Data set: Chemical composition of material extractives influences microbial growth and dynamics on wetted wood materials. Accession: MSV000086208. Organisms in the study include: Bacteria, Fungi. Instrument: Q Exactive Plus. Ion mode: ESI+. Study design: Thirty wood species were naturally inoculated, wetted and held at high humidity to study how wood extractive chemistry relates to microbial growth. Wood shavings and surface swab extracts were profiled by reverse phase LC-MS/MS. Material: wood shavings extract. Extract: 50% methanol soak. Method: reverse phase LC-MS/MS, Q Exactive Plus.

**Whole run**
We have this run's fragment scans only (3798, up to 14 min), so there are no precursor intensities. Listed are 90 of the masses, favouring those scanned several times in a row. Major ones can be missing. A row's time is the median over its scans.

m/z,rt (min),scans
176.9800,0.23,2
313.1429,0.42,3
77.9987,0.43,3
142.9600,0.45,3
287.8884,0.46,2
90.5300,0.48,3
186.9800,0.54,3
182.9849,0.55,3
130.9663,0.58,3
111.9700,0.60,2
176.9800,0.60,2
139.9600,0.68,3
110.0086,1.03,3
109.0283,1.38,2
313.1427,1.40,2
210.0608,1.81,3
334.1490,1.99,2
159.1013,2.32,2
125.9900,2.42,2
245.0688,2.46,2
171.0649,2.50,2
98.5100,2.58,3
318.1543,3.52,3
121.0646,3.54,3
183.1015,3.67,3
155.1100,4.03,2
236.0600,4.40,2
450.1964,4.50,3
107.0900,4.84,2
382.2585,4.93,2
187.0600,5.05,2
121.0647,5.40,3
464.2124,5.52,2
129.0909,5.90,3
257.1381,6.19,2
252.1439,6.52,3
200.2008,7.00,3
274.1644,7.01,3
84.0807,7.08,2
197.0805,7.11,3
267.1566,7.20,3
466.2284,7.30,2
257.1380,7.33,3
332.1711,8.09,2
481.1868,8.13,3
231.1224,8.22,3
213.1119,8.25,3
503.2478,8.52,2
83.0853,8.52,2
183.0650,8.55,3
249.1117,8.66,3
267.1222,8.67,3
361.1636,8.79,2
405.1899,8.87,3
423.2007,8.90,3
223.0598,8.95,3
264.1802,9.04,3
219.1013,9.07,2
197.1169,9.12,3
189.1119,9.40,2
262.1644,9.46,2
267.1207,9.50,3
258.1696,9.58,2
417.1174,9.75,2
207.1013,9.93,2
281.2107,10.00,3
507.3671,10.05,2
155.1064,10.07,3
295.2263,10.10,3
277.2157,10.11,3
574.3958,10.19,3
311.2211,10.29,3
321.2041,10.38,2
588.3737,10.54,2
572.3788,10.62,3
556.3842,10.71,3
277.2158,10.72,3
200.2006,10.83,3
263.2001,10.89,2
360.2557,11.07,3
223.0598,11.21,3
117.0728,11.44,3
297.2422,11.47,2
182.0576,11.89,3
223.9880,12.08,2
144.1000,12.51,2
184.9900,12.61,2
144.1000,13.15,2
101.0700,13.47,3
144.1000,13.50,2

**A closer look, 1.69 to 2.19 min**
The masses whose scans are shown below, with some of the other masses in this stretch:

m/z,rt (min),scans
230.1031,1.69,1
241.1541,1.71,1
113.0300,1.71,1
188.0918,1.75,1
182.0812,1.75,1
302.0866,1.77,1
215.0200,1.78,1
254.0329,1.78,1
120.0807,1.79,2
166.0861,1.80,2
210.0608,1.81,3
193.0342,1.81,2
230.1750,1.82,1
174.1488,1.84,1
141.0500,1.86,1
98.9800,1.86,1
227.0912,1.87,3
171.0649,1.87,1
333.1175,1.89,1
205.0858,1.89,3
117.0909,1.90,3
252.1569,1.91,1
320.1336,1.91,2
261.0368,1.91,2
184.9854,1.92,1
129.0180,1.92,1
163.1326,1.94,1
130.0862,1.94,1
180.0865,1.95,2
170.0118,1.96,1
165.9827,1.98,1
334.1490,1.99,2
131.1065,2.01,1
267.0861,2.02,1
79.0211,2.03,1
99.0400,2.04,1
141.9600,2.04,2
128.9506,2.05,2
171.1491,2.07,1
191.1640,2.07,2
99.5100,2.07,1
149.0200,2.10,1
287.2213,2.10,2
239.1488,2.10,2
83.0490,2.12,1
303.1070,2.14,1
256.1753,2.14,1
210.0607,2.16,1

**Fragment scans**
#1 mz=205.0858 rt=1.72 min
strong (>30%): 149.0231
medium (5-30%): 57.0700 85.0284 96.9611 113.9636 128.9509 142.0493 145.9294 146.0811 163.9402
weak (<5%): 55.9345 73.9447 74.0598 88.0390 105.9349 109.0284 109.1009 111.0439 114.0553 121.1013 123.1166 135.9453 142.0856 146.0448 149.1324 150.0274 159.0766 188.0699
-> Ion formula probably C12H13O3+. Estimated probability 0.87.
Chance of each structure for C12H14O4 [M+H-H2O]+: 10% Monobutyl phthalate, CCCCOC(=O)c1ccccc1C(=O)O; 90% something else
Peaks: 149.0231 = C8H5O3+ (C4H8 lost); 85.0284 = C4H5O2+ (C8H8O lost); 57.0700 = C4H9+ (C8H4O3 lost)

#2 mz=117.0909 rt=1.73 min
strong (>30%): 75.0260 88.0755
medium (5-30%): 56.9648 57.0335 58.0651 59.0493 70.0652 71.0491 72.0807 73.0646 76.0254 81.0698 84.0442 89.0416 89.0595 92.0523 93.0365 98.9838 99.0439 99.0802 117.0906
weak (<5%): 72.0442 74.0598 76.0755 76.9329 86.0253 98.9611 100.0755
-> Losses from the precursor: H2O to 99.0802, C2H4 to 89.0595, C2H6O to 71.0491. Low-mass fragments fit 99.0802 C6H11O+, 89.0595 C4H9O2+, 88.0755 C4H10NO+, 73.0646 C4H9O+, 72.0807 C4H10N+, 71.0491 C4H7O+, 70.0652 C4H8N+, 59.0493 C3H7O+, 58.0651 C3H8N+, 57.0335 C3H5O+. Commonly read as 89.0595 (polyethylene glycol unit), though other structures fit.

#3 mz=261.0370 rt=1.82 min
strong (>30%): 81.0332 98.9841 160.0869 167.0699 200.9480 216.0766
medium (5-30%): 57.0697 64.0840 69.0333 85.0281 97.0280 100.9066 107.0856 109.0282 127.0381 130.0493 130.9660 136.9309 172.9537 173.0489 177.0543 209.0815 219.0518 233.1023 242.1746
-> Likely formula C6H13O9P ([M+H]+, ion C6H14O9P+). Some main peaks are unassigned, so the spectrum may be mixed.

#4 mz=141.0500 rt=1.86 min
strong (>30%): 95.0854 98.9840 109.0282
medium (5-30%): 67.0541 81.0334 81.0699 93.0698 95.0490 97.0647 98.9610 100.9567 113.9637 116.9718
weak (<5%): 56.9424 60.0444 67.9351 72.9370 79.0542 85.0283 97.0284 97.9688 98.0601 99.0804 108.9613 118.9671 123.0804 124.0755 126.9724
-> Low-mass fragments fit 81.0699 C6H9+, 67.0541 C5H7+.

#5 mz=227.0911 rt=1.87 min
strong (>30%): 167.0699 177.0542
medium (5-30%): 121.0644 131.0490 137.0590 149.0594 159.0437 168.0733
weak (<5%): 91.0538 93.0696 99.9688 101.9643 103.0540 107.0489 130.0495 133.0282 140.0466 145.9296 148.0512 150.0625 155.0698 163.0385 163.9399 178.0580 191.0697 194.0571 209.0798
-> Likely formula C11H14O5 ([M+H]+, ion C11H15O5+). Estimated probability 0.98.
Peaks: 209.0798 = C11H13O4+ (H2O lost); 177.0542 = C10H9O3+; 167.0699 = C9H11O3+ (C2H4O2 lost); 159.0437 = C10H7O2+; 149.0594 = C9H9O2+ (C2H6O3 lost); 137.0590 = C8H9O2+ (C3H6O3 lost); 131.0490 = C9H7O+; 121.0644 = C8H9O+ (C3H6O4 lost)

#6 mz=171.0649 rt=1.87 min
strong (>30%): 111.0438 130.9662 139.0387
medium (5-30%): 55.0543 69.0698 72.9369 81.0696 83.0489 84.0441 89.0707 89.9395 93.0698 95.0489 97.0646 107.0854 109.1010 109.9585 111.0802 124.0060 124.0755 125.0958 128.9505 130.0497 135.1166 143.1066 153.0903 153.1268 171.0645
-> Likely formula C8H10O4 ([M+H]+, ion C8H11O4+). Estimated probability 0.95.
Peaks: 171.0645 = C8H11O4+ (precursor); 139.0387 = C7H7O3+ (CH4O lost); 111.0438 = C6H7O2+ (C2H4O2 lost); 97.0646 = C6H9O+ (C2H2O3 lost); 95.0489 = C6H7O+ (C2H4O3 lost); 93.0698 = C7H9+ (CH2O4 lost); 83.0489 = C5H7O+ (C3H4O3 lost); 81.0696 = C6H9+ (C2H2O4 lost); 69.0698 = C5H9+ (C3H2O4 lost); 55.0543 = C4H7+ (C4H4O4 lost)

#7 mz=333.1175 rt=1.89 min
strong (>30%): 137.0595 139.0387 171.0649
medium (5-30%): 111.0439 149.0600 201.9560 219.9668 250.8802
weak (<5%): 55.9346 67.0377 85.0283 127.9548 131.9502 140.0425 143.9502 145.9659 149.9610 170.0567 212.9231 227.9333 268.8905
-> Likely formula C14H20O9 ([M+H]+, ion C14H21O9+). Estimated probability 0.97. Class: Organooxygen compounds.
Peaks: 171.0649 = C8H11O4+ (C6H10O5 lost); 149.0600 = C9H9O2+ (C5H12O7 lost); 139.0387 = C7H7O3+ (C7H14O6 lost); 137.0595 = C8H9O2+ (C6H12O7 lost); 111.0439 = C6H7O2+

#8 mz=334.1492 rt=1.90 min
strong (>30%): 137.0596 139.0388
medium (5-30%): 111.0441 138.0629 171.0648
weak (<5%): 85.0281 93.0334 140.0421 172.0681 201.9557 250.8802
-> Tentatively vanilloloside, COc1cc(CO)ccc1OC1OC(CO)C(O)C(O)C1O or a related isomer (C14H20O8, [M+NH4]+). Estimated probability 0.65.
Chance of each structure for C14H20O8 [M+NH4]+: 12% vanilloloside, COc1cc(CO)ccc1OC1OC(CO)C(O)C(O)C1O; 9% 2-Hydroxy-4-(2-hydroxyethyl)phenyl-beta-D-glucopyranoside, OCCc1ccc(OC2OC(CO)C(O)C(O)C2O)c(O)c1; 3% OCC1OC(OCCc2ccc(O)cc2O)C(O)C(O)C1O; 76% something else
Peaks: 171.0648 = C8H11O4+ (C6H13NO4 lost); 139.0388 = C7H7O3+ (C7H17NO5 lost); 137.0596 = C8H9O2+ (C6H15NO6 lost); 111.0441 = C6H7O2+

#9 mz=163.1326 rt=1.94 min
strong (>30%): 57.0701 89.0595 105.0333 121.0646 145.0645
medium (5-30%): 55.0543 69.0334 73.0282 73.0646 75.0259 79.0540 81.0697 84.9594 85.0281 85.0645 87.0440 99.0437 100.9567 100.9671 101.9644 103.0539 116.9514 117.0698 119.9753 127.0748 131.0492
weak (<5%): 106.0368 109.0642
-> Likely formula C8H18O3 ([M+H]+, ion C8H19O3+). Some main peaks are unassigned, so the spectrum may be mixed.

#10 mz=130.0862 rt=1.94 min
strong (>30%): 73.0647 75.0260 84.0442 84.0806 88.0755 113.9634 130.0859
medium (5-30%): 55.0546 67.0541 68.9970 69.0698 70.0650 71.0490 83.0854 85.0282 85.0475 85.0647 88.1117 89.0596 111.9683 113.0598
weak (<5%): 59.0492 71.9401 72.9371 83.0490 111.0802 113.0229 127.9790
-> Likely formula C6H11NO2 ([M+H]+, ion C6H12NO2+). Estimated probability 0.95.
Chance of each structure for C6H11NO2 [M+H]+: 16% vigabatrin, C=CC(N)CCC(=O)O; 7% 2-iminohexanoic acid, CCCCC(=N)C(=O)O; 3% 4-(2-hydroxyethyl)-4-methylazetidin-2-one, CC1(CCO)CC(=O)N1; 74% something else
Peaks: 130.0859 = C6H12NO2+ (precursor); 113.0598 = C6H9O2+ (NH3 lost); 89.0596 = C4H9O2+ (C2H3N lost); 88.0755 = C4H10NO+ (C2H2O lost); 85.0647 = C5H9O+ (CH3NO lost); 85.0282 = C4H5O2+ (C2H7N lost); 84.0806 = C5H10N+ (CH2O2 lost); 84.0442 = C4H6NO+ (C2H6O lost); 73.0647 = C4H9O+ (C2H3NO lost); 71.0490 = C4H7O+ (C2H5NO lost); 70.0650 = C4H8N+ (C2H4O2 lost); 69.0698 = C5H9+ (CH3NO2 lost); 68.9970 = C3HO2+; 67.0541 = C5H7+ (CH5NO2 lost); 55.0546 = C4H7+ (C2H5NO2 lost)

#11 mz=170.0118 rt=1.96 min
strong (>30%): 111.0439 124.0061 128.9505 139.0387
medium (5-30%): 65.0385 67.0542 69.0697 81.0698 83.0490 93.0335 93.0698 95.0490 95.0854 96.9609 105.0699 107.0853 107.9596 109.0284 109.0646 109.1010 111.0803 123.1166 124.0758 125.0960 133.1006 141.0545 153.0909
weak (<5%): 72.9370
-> Losses from the precursor: CH2O2 to 124.0061. Low-mass fragments fit 109.0284 C6H5O2+, 95.0490 C6H7O+, 93.0335 C6H5O+, 65.0385 C5H5+.

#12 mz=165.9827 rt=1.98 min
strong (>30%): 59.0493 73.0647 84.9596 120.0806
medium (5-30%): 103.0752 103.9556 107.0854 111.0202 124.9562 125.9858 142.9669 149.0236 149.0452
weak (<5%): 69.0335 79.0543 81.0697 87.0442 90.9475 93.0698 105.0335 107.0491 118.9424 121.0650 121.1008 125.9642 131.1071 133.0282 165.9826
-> Reads as inorganic or metal-containing ion. Estimated probability 0.80.

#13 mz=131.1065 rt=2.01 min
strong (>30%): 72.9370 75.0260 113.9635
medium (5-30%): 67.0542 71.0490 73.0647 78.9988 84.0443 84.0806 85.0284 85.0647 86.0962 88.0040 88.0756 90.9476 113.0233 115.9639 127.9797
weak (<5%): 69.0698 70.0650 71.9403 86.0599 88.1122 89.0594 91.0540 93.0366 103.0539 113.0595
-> Losses from the precursor: C2H6O to 85.0647. Low-mass fragments fit 88.0756 C4H10NO+, 86.0962 C5H12N+, 85.0647 C5H9O+, 84.0806 C5H10N+, 73.0647 C4H9O+, 71.0490 C4H7O+.

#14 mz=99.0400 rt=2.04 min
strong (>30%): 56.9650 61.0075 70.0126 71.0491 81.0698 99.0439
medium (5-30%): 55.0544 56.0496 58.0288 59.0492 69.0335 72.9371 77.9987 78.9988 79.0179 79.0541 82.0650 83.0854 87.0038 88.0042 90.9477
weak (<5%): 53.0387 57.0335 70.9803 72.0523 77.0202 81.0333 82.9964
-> Low-mass fragments fit 59.0492 C3H7O+.

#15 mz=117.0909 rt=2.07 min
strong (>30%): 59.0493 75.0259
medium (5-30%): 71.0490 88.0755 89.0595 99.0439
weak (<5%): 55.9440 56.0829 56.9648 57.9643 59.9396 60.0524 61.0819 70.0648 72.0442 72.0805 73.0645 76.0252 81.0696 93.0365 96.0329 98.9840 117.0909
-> Composition C6H13O2+; not identified further. Estimated probability 0.99.
Peaks: 117.0909 = C6H13O2+ (precursor); 89.0595 = C4H9O2+ (C2H4 lost); 71.0490 = C4H7O+ (C2H6O lost); 59.0493 = C3H7O+ (C3H6O lost)

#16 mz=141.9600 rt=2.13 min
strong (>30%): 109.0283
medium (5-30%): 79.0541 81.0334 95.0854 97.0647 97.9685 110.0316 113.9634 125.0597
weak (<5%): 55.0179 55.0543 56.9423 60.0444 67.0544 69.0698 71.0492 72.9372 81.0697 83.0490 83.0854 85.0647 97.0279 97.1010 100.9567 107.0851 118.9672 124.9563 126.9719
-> Unassigned.

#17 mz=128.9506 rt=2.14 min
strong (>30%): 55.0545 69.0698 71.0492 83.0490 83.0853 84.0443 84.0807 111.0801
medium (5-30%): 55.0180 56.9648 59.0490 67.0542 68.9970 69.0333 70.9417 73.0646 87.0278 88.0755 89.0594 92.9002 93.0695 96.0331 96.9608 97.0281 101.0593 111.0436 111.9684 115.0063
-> Unassigned.

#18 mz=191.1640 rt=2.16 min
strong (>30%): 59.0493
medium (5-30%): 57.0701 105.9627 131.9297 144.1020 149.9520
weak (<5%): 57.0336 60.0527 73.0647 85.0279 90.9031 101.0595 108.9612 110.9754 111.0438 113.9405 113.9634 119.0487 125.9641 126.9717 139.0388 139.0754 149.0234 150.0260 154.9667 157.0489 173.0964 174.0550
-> Likely formula C10H22O3 ([M+H]+, ion C10H23O3+). Estimated probability 0.81. Class: Organooxygen compounds.
Chance of each structure for C10H22O3 [M+H]+: 18% 1-(1-butoxypropan-2-yloxy)propan-2-ol, CCCCOCC(C)OCC(C)O; 5% 2-(2-butoxypropoxy)propan-1-ol, CCCCOC(C)COC(C)CO; 77% something else
Peaks: 101.0595 = C5H9O2+; 59.0493 = C3H7O+ (C7H16O2 lost); 57.0701 = C4H9+ (C6H14O3 lost)

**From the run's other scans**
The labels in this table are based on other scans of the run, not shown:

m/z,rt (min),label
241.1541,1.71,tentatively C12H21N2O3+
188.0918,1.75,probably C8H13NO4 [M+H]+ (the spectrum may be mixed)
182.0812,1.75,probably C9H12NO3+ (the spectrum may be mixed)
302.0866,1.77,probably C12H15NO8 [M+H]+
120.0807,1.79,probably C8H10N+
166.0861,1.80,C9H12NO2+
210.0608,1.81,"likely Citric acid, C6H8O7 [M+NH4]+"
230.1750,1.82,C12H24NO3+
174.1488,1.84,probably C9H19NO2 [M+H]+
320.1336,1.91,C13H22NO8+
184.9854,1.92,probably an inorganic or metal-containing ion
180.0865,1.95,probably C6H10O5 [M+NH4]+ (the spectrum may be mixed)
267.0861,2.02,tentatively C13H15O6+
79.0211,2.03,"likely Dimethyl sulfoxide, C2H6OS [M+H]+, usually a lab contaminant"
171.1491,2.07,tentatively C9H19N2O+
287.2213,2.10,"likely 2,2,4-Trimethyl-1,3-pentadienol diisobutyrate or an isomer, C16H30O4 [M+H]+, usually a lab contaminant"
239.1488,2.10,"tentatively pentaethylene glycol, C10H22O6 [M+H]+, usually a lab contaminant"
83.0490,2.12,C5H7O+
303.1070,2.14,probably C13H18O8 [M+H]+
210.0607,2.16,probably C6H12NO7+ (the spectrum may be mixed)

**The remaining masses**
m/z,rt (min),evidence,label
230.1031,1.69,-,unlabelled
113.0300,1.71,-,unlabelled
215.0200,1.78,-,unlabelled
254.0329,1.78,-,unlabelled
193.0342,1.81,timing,probably [M+H]+ of the molecule that gives 210.0608 (likely Citric acid)
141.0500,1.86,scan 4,unlabelled
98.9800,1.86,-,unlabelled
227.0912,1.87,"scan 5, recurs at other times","probably C11H14O5 [M+H]+ (perhaps background, or a peak's tail)"
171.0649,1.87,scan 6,probably C8H10O4 [M+H]+
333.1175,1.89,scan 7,probably C14H20O9 [M+H]+
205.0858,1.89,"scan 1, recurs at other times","tentatively C12H13O3+ (perhaps background, or a peak's tail)"
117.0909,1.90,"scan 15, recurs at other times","C6H13O2+ (perhaps background, or a peak's tail)"
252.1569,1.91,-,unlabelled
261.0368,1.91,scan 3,probably C6H13O9P [M+H]+ (the spectrum may be mixed)
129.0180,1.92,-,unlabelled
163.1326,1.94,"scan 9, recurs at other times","probably C8H18O3 [M+H]+ (the spectrum may be mixed) (perhaps background, or a peak's tail)"
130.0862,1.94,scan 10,probably C6H11NO2 [M+H]+
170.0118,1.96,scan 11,unlabelled
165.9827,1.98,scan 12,probably an inorganic or metal-containing ion
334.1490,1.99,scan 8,"tentatively vanilloloside or an isomer, C14H20O8 [M+NH4]+"
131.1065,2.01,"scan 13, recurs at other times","unlabelled (perhaps background, or a peak's tail)"
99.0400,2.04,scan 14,unlabelled
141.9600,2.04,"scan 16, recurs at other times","unlabelled (perhaps background, or a peak's tail)"
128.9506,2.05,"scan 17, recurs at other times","unlabelled (perhaps background, or a peak's tail)"
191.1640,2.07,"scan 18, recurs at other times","probably C10H22O3 [M+H]+ (perhaps background, or a peak's tail)"
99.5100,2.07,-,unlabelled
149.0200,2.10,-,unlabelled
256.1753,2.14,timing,"probably [M+NH4]+ of the molecule that gives 239.1488 (tentatively pentaethylene glycol), usually a lab contaminant"

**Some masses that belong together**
- At 1.81 min, 2 masses probably come from one molecule, likely Citric acid (C6H8O7): 210.0608 [M+NH4]+ and 193.0342 [M+H]+.
- At 2.10 min, 2 masses probably come from one molecule, tentatively pentaethylene glycol (C10H22O6), usually a lab contaminant: 239.1488 [M+H]+ and 256.1753 [M+NH4]+.